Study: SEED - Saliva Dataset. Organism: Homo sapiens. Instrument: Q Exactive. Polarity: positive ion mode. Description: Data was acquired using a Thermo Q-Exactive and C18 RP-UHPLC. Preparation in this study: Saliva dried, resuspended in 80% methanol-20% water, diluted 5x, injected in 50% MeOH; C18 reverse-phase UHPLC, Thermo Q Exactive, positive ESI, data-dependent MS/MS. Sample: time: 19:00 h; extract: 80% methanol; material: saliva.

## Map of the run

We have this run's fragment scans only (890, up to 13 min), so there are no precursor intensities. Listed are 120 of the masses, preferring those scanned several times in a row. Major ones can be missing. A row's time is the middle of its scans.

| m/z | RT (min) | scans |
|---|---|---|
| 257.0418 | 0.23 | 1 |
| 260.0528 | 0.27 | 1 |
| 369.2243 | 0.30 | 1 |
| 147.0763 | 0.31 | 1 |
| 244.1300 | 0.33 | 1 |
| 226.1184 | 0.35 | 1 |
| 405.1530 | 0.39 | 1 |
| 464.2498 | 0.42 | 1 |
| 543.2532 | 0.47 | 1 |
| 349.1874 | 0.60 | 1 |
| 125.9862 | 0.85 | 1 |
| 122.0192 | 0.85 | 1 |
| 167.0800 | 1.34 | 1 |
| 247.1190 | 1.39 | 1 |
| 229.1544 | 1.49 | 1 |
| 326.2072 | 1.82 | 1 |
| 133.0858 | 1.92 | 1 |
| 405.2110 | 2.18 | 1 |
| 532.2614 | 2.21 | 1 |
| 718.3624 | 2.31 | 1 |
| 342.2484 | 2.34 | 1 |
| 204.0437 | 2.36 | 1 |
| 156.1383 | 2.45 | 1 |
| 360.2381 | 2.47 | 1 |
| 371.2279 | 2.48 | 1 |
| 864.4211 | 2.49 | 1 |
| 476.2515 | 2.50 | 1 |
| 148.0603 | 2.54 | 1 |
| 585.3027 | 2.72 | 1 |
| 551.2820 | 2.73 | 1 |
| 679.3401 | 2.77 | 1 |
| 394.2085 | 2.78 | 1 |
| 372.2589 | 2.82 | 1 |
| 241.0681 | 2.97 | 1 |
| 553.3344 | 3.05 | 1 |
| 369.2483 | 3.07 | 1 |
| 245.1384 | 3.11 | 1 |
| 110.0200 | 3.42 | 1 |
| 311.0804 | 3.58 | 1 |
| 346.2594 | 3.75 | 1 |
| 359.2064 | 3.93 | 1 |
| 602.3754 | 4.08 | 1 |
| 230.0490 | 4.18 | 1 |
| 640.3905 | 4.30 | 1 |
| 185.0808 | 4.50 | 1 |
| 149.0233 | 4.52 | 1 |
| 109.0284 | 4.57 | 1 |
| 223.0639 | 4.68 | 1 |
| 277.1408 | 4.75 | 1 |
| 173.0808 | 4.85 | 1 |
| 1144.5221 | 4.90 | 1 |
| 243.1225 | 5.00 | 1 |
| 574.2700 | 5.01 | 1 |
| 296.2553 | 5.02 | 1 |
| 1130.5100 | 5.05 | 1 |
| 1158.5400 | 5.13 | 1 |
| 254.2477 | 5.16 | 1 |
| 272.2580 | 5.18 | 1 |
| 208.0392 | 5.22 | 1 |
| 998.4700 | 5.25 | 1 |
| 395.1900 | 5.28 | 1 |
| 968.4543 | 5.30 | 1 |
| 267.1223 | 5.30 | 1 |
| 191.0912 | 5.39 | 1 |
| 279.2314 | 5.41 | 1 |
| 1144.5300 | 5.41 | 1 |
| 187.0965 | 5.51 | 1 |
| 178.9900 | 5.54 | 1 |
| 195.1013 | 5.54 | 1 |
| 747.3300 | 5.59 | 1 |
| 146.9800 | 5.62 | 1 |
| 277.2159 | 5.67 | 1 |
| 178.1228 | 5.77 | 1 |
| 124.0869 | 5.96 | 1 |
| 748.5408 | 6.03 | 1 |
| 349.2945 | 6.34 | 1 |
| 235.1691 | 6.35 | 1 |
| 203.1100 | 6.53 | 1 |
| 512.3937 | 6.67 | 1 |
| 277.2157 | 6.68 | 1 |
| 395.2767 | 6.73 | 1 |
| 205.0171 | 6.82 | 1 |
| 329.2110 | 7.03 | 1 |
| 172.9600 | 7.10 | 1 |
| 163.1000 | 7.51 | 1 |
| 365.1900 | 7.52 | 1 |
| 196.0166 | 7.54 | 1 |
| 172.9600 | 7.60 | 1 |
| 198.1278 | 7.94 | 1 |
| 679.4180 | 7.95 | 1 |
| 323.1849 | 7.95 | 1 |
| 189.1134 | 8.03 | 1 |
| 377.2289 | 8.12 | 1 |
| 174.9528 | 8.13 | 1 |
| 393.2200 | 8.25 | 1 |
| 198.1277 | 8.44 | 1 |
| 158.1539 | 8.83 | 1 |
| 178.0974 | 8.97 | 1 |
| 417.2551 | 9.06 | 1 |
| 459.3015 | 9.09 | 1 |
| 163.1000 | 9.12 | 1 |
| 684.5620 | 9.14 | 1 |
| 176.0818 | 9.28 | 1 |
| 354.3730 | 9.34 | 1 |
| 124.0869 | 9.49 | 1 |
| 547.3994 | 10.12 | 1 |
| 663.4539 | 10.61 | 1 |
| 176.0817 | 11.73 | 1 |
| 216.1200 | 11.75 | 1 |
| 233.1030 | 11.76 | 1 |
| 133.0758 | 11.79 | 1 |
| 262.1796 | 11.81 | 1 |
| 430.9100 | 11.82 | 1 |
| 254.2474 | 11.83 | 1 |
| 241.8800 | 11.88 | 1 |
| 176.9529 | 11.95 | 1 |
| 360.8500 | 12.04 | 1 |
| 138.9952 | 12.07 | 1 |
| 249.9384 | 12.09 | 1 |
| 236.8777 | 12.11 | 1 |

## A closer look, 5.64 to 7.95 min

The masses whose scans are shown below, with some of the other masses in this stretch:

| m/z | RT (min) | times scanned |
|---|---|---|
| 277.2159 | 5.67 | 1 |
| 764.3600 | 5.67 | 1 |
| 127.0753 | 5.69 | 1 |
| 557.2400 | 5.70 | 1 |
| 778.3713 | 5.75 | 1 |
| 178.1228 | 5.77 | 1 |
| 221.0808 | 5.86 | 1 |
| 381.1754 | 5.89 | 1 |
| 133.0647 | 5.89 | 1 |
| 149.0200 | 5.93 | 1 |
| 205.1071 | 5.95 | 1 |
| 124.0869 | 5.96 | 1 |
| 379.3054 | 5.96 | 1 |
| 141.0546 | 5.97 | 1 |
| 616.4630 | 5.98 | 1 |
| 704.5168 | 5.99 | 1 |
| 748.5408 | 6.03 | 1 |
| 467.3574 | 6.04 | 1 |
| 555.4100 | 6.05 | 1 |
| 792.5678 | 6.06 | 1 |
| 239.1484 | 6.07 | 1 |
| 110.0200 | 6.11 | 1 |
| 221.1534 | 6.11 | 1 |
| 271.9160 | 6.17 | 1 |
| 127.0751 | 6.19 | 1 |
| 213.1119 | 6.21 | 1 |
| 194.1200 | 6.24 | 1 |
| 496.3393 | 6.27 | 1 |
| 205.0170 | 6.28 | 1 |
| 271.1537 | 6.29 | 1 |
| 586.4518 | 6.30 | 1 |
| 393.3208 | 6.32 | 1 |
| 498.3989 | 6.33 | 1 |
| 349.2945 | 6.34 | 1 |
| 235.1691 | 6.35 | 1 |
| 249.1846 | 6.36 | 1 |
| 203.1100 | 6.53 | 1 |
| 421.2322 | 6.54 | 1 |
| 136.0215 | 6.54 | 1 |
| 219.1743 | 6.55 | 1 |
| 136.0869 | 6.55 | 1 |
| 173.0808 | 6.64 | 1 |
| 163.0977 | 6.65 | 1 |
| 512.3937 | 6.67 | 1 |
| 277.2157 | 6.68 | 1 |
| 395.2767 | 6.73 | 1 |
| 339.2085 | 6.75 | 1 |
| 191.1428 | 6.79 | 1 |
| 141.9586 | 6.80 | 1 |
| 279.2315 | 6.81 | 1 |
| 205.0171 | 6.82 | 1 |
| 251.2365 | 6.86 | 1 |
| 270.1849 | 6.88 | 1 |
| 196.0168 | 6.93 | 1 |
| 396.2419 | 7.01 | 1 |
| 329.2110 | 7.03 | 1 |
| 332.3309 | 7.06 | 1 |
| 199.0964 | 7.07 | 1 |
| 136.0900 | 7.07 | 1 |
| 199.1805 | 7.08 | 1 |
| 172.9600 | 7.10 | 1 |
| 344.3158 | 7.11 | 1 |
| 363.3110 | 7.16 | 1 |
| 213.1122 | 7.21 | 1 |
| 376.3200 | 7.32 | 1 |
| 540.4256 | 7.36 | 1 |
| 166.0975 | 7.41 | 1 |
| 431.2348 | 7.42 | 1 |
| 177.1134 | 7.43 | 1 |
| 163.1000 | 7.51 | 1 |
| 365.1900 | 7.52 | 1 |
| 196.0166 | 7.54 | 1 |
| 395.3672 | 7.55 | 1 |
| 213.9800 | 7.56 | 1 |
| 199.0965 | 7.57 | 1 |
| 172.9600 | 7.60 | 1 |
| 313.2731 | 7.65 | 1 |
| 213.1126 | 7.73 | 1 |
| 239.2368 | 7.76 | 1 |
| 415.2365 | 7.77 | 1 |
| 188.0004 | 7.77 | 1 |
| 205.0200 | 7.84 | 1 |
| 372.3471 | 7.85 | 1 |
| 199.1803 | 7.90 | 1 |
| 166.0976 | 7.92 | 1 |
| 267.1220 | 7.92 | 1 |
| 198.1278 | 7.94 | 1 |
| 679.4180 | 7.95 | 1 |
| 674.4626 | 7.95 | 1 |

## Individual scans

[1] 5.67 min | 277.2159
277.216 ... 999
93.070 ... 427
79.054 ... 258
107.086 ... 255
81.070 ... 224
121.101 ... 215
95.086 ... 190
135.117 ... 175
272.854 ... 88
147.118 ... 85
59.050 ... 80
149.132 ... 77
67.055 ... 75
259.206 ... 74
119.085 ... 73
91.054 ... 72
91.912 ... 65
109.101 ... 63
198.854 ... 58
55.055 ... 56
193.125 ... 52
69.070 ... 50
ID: The ion is C18H29O2+. Class: Fatty Acyls.
Fragment ions:
  277.216 precursor
  259.206 C18H27O+ (loss of H2O)
  149.132 C11H17+ (loss of C7H12O2)
  147.118 C11H15+ (loss of C7H14O2)
  135.117 C10H15+ (loss of C8H14O2)
  121.101 C9H13+ (loss of C9H16O2)
  119.085 C9H11+ (loss of C9H18O2)
  109.101 C8H13+ (loss of C10H16O2)
  107.086 C8H11+ (loss of C10H18O2)
  95.086 C7H11+ (loss of C11H18O2)
  93.070 C7H9+ (loss of C11H20O2)
  91.054 C7H7+ (loss of C11H22O2)
  81.070 C6H9+ (loss of C12H20O2)
  79.054 C6H7+ (loss of C12H22O2)
  69.070 C5H9+
  67.055 C5H7+
  59.050 C3H7O+
  55.055 C4H7+

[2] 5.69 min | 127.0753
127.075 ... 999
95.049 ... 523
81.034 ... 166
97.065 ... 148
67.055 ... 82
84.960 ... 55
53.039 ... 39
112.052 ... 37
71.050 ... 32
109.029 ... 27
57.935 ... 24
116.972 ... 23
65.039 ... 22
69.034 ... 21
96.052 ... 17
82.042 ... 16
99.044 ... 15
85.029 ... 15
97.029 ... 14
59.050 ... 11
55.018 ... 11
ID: C7H11O2+; most likely C7H10O2 as [M+H]+. No structure assigned.
Fragment ions:
  127.075 precursor
  97.065 C6H9O+ (loss of CH2O)
  95.049 C6H7O+ (loss of CH4O)
  81.034 C5H5O+ (loss of C2H6O)
  71.050 C4H7O+ (loss of C3H4O)
  67.055 C5H7+ (loss of C2H4O2)
  65.039 C5H5+ (loss of C2H6O2)
  53.039 C4H5+ (loss of C3H6O2)

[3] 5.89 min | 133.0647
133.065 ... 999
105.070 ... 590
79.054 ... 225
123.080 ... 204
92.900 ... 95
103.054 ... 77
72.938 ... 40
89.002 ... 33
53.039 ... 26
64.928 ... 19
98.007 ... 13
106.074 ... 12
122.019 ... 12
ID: The ion is C9H9O+.
Fragment ions:
  133.065 precursor
  105.070 C8H9+ (loss of CO)
  103.054 C8H7+ (loss of CH2O)
  79.054 C6H7+ (loss of C3H2O)
  53.039 C4H5+ (loss of C5H4O)

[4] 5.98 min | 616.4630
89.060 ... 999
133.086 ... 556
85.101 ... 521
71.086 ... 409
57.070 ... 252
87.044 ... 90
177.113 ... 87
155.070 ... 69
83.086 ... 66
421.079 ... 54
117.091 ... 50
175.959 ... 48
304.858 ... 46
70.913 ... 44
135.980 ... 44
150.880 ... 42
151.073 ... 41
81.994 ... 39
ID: C30H66NO11+; most likely C30H62O11 as [M+NH4]+. No structure assigned. Class: Organooxygen compounds.
Structure candidates for C30H62O11 [M+NH4]+, most likely first:
  0.46 CCCCCCCCCCOCCOCCOCCOCCOCCOCCOCCOCCOCCOCCO
  0.54 not listed
Fragment ions:
  177.113 C8H17O4+
  155.070 C8H11O3+
  133.086 C6H13O3+
  117.091 C6H13O2+
  89.060 C4H9O2+
  87.044 C4H7O2+
  85.101 C6H13+
  83.086 C6H11+
  71.086 C5H11+
  57.070 C4H9+

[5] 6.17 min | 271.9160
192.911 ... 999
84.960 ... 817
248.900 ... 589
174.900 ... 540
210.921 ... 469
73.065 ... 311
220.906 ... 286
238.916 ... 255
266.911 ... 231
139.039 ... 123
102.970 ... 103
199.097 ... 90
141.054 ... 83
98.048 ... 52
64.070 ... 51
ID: Likely inorganic or metal-containing ion.

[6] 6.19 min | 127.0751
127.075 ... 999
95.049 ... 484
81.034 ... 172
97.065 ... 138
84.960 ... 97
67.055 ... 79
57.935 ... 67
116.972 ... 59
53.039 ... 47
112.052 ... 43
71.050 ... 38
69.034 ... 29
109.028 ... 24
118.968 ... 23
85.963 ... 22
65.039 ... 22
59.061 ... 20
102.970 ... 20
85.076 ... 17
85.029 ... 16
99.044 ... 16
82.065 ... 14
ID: C7H11O2+; most likely C7H10O2 as [M+H]+. No structure assigned.
Fragment ions:
  127.075 precursor
  97.065 C6H9O+ (loss of CH2O)
  95.049 C6H7O+ (loss of CH4O)
  81.034 C5H5O+ (loss of C2H6O)
  71.050 C4H7O+ (loss of C3H4O)
  69.034 C4H5O+ (loss of C3H6O)
  67.055 C5H7+ (loss of C2H4O2)
  65.039 C5H5+ (loss of C2H6O2)
  53.039 C4H5+ (loss of C3H6O2)

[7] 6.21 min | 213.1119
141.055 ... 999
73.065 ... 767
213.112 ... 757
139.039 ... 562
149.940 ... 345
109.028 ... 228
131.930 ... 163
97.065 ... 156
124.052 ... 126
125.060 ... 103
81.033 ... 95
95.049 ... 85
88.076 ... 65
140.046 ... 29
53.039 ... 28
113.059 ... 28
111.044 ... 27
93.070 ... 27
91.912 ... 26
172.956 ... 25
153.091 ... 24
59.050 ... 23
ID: C11H17O4+; most likely C11H16O4 as [M+H]+. No structure assigned.
Fragment ions:
  213.112 precursor
  141.055 C7H9O3+ (loss of C4H8O)
  139.039 C7H7O3+ (loss of C4H10O)
  125.060 C7H9O2+ (loss of C4H8O2)
  124.052 C7H8O2+•
  109.028 C6H5O2+ (loss of C5H12O2)
  97.065 C6H9O+ (loss of C5H8O3)
  95.049 C6H7O+ (loss of C5H10O3)
  81.033 C5H5O+ (loss of C6H12O3)
  73.065 C4H9O+ (loss of C7H8O3)

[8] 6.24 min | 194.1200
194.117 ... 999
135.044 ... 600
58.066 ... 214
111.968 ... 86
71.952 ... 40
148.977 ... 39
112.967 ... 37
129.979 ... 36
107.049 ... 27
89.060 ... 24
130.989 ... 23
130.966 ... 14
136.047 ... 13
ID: C11H16NO2+; most likely C11H15NO2 as [M+H]+. No structure assigned.
Structure candidates for C11H15NO2 [M+H]+, most likely first:
  0.35 Butyl 4-aminobenzoate, CCCCOC(=O)c1ccc(N)cc1
  0.04 pentyl pyridine-4-carboxylate, CCCCCOC(=O)c1ccncc1
  0.61 not listed
Fragment ions:
  194.117 precursor
  135.044 C8H7O2+ (loss of C3H9N)
  107.049 C7H7O+ (loss of C4H9NO)
  58.066 C3H8N+ (loss of C8H8O2)

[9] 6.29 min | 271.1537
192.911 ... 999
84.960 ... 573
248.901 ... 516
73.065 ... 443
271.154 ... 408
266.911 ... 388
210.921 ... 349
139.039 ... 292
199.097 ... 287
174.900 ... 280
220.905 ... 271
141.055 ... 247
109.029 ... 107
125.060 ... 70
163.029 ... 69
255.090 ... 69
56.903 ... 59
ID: Best ion formula, uncertain: C14H23O5+. This spectrum alone may not be enough to confirm it. Much of the strong signal is not assigned to this ion.

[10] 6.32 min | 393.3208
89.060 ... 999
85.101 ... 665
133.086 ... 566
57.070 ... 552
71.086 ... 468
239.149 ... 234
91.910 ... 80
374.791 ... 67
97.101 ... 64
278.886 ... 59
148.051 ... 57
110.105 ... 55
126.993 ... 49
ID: [M+H]+ of C21H44O6; probably 2-[2-[2-[2-(2-undecoxyethoxy)ethoxy]ethoxy]ethoxy]ethanol, CCCCCCCCCCCOCCOCCOCCOCCOCCO or a near isomer.
Fragment ions:
  239.149 C10H23O6+ (loss of C11H22)
  97.101 C7H13+
  85.101 C6H13+
  71.086 C5H11+
  57.070 C4H9+

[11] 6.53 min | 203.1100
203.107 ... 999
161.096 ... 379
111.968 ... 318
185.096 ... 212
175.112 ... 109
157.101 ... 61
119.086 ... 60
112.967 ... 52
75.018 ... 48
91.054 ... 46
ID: Unassigned.

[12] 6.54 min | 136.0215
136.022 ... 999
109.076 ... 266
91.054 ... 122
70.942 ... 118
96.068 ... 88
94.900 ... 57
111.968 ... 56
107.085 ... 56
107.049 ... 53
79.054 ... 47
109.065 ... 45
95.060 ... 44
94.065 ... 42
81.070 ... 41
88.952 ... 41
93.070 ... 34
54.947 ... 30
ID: Not annotated.

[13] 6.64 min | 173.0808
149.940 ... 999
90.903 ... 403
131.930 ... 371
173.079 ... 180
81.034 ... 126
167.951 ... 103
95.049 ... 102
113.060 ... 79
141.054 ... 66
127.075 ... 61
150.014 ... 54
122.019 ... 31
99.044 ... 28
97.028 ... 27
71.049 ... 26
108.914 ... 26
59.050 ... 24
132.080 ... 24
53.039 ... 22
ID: Best ion formula, uncertain: C8H13O4+. Much of the strong signal is not assigned to this ion.

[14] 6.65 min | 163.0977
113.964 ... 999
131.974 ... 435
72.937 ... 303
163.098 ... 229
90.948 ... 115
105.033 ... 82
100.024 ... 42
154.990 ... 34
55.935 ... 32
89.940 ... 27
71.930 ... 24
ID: Best ion formula, uncertain: C8H11N4+. This spectrum alone may not be enough to confirm it. Much of the strong signal is not assigned to this ion.

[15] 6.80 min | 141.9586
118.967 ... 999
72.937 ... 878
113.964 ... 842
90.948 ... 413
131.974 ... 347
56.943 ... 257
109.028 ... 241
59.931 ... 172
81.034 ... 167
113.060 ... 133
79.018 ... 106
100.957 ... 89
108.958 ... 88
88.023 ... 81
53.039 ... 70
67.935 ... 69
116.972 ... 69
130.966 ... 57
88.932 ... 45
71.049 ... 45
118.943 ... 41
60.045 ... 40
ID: Likely inorganic or metal-containing ion.

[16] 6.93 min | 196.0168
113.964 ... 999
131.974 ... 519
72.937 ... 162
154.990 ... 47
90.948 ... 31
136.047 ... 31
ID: Likely inorganic or metal-containing ion.

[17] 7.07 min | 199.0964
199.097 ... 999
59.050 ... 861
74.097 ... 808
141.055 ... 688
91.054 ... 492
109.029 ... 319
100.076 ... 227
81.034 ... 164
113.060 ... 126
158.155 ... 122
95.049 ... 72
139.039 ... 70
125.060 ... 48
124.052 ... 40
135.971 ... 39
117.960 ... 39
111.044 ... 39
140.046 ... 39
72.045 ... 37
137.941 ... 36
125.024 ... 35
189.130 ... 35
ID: C10H15O4+; most likely C10H14O4 as [M+H]+. No structure assigned.
Fragment ions:
  199.097 precursor
  141.055 C7H9O3+ (loss of C3H6O)
  139.039 C7H7O3+ (loss of C3H8O)
  125.060 C7H9O2+ (loss of C3H6O2)
  125.024 C6H5O3+ (loss of C4H10O)
  113.060 C6H9O2+ (loss of C4H6O2)
  111.044 C6H7O2+ (loss of C4H8O2)
  109.029 C6H5O2+ (loss of C4H10O2)
  95.049 C6H7O+ (loss of C4H8O3)
  91.054 C7H7+ (loss of C3H8O4)
  81.034 C5H5O+ (loss of C5H10O3)
  59.050 C3H7O+ (loss of C7H8O3)

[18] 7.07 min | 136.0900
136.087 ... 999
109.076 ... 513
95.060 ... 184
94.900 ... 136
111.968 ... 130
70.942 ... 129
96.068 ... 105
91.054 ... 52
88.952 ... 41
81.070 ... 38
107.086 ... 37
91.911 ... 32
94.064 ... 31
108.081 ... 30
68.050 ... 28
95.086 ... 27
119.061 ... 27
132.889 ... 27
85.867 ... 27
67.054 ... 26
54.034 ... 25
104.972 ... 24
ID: By mass alone: 107.086 C8H11+, 95.086 C7H11+, 91.054 C7H7+, 81.070 C6H9+, 67.054 C5H7+.

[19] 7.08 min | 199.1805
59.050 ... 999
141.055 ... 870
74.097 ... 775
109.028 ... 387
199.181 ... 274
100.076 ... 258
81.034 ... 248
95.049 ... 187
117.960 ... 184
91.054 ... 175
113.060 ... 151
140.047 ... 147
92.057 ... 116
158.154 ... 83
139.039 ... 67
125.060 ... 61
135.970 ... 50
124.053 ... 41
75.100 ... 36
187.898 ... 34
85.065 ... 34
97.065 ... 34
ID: Tentatively 3-cyclohexyl-1,1-diethylurea, CCN(CC)C(=O)NC1CCCCC1 (C11H22N2O, [M+H]+). Class: Organic carbonic acids and derivatives.
Structure candidates for C11H22N2O [M+H]+, most likely first:
  0.50 3-cyclohexyl-1,1-diethylurea, CCN(CC)C(=O)NC1CCCCC1
  0.50 not listed
Fragment ions:
  199.181 precursor
  158.154 C9H20NO+ (loss of C2H3N)
  100.076 C5H10NO+ (loss of C6H13N)
  95.049 C6H7O+
  91.054 C7H7+
  81.034 C5H5O+
  74.097 C4H12N+ (loss of C7H11NO)
  59.050 C3H7O+ (loss of C8H16N2)

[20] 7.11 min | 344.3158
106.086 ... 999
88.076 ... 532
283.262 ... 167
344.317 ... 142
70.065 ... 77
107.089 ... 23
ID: [M+H]+ of C20H41NO3; probably N,N-bis(2-hydroxyethyl)hexadecanamide, CCCCCCCCCCCCCCCC(=O)N(CCO)CCO or a near isomer. Class: Fatty Acyls.
Fragment ions:
  344.317 precursor
  283.262 C18H35O2+ (loss of C2H7NO)
  106.086 C4H12NO2+
  88.076 C4H10NO+
  70.065 C4H8N+

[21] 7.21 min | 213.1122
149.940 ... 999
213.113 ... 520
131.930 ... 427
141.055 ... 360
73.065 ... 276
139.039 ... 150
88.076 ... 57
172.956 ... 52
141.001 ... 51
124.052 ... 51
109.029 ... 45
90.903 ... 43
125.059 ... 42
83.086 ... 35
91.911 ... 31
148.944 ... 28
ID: The ion is C11H17O4+. This scan alone may not settle the call. Much of the strong signal is not assigned to this ion.

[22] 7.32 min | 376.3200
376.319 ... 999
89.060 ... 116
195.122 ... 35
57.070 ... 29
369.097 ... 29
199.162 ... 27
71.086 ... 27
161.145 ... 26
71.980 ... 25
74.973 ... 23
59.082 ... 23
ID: Best ion formula, uncertain: C24H42NO2+. This scan alone may not settle the call.

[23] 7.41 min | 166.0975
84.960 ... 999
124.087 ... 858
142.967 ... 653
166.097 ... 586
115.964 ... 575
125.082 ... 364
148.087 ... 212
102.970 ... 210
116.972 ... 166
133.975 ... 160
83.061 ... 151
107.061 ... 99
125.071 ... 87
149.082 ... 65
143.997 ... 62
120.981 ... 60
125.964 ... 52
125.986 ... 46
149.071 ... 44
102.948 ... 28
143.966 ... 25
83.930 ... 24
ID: Best ion formula, uncertain: C8H12N3O+. Much of the strong signal is not assigned to this ion.

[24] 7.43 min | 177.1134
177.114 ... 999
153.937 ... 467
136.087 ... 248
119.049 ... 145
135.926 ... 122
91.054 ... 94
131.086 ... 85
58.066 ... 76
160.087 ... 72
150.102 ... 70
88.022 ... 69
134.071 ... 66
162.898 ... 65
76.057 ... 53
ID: The ion is C9H13N4+. Another ion of the same compound would help confirm this.

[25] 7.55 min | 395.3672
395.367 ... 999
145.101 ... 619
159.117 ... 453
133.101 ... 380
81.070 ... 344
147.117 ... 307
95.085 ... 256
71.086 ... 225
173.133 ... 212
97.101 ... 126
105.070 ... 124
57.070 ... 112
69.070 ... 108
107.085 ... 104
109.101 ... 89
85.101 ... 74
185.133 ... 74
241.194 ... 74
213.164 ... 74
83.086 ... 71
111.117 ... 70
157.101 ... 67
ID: C29H47+; most likely C29H50O2 as [M+H-2H2O]+. No structure assigned. Class: Steroids and steroid derivatives.
Fragment ions:
  395.367 precursor
  213.164 C16H21+ (loss of C13H26)
  185.133 C14H17+
  173.133 C13H17+
  159.117 C12H15+
  157.101 C12H13+
  147.117 C11H15+
  145.101 C11H13+
  133.101 C10H13+
  111.117 C8H15+
  109.101 C8H13+
  107.085 C8H11+
  105.070 C8H9+
  97.101 C7H13+
  95.085 C7H11+
  85.101 C6H13+
  83.086 C6H11+
  81.070 C6H9+
  71.086 C5H11+
  69.070 C5H9+
  57.070 C4H9+

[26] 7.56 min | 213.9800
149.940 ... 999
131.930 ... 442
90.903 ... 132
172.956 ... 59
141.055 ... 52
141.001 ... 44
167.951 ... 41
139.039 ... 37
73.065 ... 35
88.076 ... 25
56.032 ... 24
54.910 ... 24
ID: Likely inorganic or metal-containing ion.

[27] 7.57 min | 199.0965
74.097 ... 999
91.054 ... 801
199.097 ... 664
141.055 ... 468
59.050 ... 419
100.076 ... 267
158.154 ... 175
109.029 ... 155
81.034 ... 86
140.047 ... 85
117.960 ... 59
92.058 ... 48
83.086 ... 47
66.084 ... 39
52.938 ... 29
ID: C10H15O4+; most likely C10H14O4 as [M+H]+. No structure assigned.
Fragment ions:
  199.097 precursor
  141.055 C7H9O3+ (loss of C3H6O)
  109.029 C6H5O2+ (loss of C4H10O2)
  91.054 C7H7+ (loss of C3H8O4)
  83.086 C6H11+ (loss of C4H4O4)
  81.034 C5H5O+ (loss of C5H10O3)
  59.050 C3H7O+ (loss of C7H8O3)

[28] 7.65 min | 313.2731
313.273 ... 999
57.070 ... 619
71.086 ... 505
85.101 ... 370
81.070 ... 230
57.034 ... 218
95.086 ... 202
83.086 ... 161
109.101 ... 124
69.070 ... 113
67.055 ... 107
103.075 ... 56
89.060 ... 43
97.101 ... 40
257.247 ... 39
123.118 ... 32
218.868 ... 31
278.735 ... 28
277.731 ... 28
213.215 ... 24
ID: Probably MG 16:0, C19H38O4, as [M+H-H2O]+.
Fragment ions:
  313.273 precursor
  123.118 C9H15+ (loss of C10H22O3)
  109.101 C8H13+
  103.075 C5H11O2+
  97.101 C7H13+
  95.086 C7H11+
  85.101 C6H13+
  83.086 C6H11+
  81.070 C6H9+
  71.086 C5H11+
  69.070 C5H9+
  67.055 C5H7+
  57.070 C4H9+
  57.034 C3H5O+

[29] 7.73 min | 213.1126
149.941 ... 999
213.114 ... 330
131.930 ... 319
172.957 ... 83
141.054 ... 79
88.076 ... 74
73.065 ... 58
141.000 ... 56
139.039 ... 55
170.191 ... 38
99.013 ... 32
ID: The ion is C11H17O4+. This scan alone may not settle the call. Much of the strong signal is not assigned to this ion.

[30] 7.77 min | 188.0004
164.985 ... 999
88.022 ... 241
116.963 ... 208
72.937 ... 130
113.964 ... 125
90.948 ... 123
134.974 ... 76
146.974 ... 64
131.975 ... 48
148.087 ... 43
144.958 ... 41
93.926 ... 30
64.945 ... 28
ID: Likely inorganic or metal-containing ion.

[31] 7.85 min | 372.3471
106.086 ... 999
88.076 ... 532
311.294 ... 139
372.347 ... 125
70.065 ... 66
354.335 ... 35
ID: [M+H]+ of C22H45NO3; probably N,N-bis(2-hydroxyethyl)octadecanamide, CCCCCCCCCCCCCCCCCC(=O)N(CCO)CCO or a near isomer. Class: Fatty Acyls.
Fragment ions:
  372.347 precursor
  311.294 C20H39O2+ (loss of C2H7NO)
  106.086 C4H12NO2+
  88.076 C4H10NO+
  70.065 C4H8N+

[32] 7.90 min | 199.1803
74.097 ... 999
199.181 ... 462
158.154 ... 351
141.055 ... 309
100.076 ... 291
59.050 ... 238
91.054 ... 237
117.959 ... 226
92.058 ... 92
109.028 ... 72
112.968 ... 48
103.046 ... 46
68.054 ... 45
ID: Best ion formula, uncertain: C11H23N2O+. Class: Organic carbonic acids and derivatives.
Fragment ions:
  199.181 precursor
  158.154 C9H20NO+ (loss of C2H3N)
  100.076 C5H10NO+ (loss of C6H13N)
  91.054 C7H7+
  74.097 C4H12N+ (loss of C7H11NO)
  59.050 C3H7O+ (loss of C8H16N2)

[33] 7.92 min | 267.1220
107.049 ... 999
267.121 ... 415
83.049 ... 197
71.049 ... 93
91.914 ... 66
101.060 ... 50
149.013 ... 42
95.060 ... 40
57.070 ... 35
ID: The ion is C14H19O5+. This scan alone may not settle the call.
Fragment ions:
  267.121 precursor
  107.049 C7H7O+ (loss of C7H12O4)
  101.060 C5H9O2+ (loss of C9H10O3)
  83.049 C5H7O+ (loss of C9H12O4)
  71.049 C4H7O+ (loss of C10H12O4)

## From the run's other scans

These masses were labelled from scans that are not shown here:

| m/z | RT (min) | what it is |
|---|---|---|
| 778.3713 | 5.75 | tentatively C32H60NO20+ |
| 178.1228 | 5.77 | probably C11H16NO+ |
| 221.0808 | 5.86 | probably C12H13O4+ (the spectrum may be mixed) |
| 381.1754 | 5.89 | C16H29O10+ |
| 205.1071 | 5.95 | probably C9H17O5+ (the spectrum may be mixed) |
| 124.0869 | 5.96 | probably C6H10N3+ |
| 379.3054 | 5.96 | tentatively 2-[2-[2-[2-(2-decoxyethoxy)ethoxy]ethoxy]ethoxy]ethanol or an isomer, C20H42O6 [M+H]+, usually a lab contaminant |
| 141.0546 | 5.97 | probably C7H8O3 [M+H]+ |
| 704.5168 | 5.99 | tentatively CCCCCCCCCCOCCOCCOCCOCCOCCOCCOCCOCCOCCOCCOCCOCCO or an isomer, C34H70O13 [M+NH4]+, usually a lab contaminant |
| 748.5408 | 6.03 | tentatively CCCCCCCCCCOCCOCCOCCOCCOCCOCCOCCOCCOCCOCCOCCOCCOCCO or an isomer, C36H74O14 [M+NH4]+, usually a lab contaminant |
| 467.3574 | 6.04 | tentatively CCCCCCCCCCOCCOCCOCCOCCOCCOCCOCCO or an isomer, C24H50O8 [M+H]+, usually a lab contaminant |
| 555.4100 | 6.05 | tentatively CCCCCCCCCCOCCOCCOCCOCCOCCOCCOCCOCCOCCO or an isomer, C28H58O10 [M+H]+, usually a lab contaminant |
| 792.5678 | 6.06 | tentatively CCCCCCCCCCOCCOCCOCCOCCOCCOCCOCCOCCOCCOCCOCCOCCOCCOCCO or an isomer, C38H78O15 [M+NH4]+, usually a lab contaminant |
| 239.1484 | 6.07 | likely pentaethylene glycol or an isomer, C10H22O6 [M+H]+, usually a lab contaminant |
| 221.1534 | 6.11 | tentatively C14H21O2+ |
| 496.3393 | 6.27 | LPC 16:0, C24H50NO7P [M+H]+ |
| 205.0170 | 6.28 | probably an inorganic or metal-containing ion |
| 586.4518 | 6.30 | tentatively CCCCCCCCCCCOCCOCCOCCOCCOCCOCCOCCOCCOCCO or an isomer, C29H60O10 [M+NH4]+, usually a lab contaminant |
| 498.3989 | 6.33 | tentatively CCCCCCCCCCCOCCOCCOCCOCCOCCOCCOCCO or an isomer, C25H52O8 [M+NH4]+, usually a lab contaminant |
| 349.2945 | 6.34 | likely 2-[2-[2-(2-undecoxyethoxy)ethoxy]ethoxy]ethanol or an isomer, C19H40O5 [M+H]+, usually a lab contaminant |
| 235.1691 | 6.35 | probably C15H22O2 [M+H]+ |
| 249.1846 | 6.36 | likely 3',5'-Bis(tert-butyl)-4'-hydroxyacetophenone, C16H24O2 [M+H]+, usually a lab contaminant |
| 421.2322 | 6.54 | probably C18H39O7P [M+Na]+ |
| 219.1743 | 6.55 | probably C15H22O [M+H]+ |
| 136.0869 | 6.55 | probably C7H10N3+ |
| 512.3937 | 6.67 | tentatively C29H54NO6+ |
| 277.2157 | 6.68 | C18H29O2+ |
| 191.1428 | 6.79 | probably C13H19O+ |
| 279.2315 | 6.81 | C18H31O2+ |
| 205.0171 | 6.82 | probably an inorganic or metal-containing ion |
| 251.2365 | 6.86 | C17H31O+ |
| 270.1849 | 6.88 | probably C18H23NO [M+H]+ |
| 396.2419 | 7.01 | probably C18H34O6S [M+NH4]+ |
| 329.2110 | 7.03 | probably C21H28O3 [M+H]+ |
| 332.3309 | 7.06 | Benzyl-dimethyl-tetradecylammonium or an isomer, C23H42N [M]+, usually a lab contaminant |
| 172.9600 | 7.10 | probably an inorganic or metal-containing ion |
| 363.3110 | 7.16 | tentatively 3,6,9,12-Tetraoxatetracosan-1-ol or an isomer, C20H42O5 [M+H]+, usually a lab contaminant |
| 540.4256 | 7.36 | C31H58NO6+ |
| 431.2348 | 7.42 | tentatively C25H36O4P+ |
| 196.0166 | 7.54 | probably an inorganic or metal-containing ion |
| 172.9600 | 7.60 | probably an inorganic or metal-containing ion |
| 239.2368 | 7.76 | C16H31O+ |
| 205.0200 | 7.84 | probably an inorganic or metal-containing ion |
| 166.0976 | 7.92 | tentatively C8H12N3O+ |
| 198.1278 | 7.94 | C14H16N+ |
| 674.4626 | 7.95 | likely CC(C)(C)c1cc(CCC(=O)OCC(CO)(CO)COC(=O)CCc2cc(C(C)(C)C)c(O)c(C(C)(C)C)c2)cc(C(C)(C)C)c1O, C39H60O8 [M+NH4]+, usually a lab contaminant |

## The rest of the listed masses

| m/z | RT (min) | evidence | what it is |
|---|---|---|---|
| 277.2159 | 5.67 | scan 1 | C18H29O2+ |
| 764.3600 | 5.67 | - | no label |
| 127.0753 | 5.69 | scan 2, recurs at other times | probably C7H10O2 [M+H]+ (perhaps background, or a peak's tail) |
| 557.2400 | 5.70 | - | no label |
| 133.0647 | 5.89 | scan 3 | C9H9O+ |
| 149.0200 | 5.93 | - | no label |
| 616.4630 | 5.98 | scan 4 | probably C30H62O11 [M+NH4]+ |
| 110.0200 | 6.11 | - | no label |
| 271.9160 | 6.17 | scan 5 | probably an inorganic or metal-containing ion |
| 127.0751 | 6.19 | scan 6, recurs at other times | probably C7H10O2 [M+H]+ (perhaps background, or a peak's tail) |
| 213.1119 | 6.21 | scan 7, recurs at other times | probably C11H16O4 [M+H]+ (perhaps background, or a peak's tail) |
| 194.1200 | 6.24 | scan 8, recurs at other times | probably C11H15NO2 [M+H]+ (perhaps background, or a peak's tail) |
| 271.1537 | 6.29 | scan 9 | tentatively C14H23O5+ (the spectrum may be mixed) |
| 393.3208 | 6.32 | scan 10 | likely 2-[2-[2-[2-(2-undecoxyethoxy)ethoxy]ethoxy]ethoxy]ethanol or an isomer, C21H44O6 [M+H]+, usually a lab contaminant |
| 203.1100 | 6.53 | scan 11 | no label |
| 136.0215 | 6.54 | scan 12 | no label |
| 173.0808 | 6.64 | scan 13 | tentatively C8H13O4+ (the spectrum may be mixed) |
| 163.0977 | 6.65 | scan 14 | tentatively C8H11N4+ (the spectrum may be mixed) |
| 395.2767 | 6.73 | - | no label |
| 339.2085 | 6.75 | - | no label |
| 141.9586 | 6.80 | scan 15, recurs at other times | probably an inorganic or metal-containing ion (perhaps background, or a peak's tail) |
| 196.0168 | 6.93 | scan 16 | probably an inorganic or metal-containing ion |
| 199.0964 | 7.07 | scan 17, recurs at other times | probably C10H14O4 [M+H]+ (perhaps background, or a peak's tail) |
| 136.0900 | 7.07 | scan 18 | no label |
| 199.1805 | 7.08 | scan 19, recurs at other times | tentatively 3-cyclohexyl-1,1-diethylurea, C11H22N2O [M+H]+ (perhaps background, or a peak's tail) |
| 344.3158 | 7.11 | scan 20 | likely N,N-bis(2-hydroxyethyl)hexadecanamide or an isomer, C20H41NO3 [M+H]+, usually a lab contaminant |
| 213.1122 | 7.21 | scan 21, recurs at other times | probably C11H17O4+ (the spectrum may be mixed) (perhaps background, or a peak's tail) |
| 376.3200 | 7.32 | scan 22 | tentatively C24H42NO2+ |
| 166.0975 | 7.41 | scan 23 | tentatively C8H12N3O+ (the spectrum may be mixed) |
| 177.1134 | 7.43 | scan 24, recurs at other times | probably C9H13N4+ (perhaps background, or a peak's tail) |
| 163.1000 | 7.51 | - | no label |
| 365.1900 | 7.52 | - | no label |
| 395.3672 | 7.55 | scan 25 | probably C29H50O2 [M+H-2H2O]+ |
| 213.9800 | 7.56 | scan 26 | probably an inorganic or metal-containing ion |
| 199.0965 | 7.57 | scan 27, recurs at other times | probably C10H14O4 [M+H]+ (perhaps background, or a peak's tail) |
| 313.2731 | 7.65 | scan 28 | likely MG 16:0, C19H38O4 [M+H-H2O]+ |
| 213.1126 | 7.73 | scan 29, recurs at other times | probably C11H17O4+ (the spectrum may be mixed) (perhaps background, or a peak's tail) |
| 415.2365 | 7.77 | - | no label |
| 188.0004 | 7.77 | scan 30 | probably an inorganic or metal-containing ion |
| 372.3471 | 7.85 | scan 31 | likely N,N-bis(2-hydroxyethyl)octadecanamide or an isomer, C22H45NO3 [M+H]+, usually a lab contaminant |
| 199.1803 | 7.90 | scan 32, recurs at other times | tentatively C11H23N2O+ (perhaps background, or a peak's tail) |
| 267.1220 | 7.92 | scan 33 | probably C14H19O5+ |
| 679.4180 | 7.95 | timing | probably [M+Na]+ of the molecule that gives 674.4626 (C39H60O8), usually a lab contaminant |

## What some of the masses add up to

- At 7.95 min, 2 masses probably come from one molecule, likely CC(C)(C)c1cc(CCC(=O)OCC(CO)(CO)COC(=O)CCc2cc(C(C)(C)C)c(O)c(C(C)(C)C)c2)cc(C(C)(C)C)c1O (C39H60O8), usually a lab contaminant: 674.4626 [M+NH4]+ and 679.4180 [M+Na]+.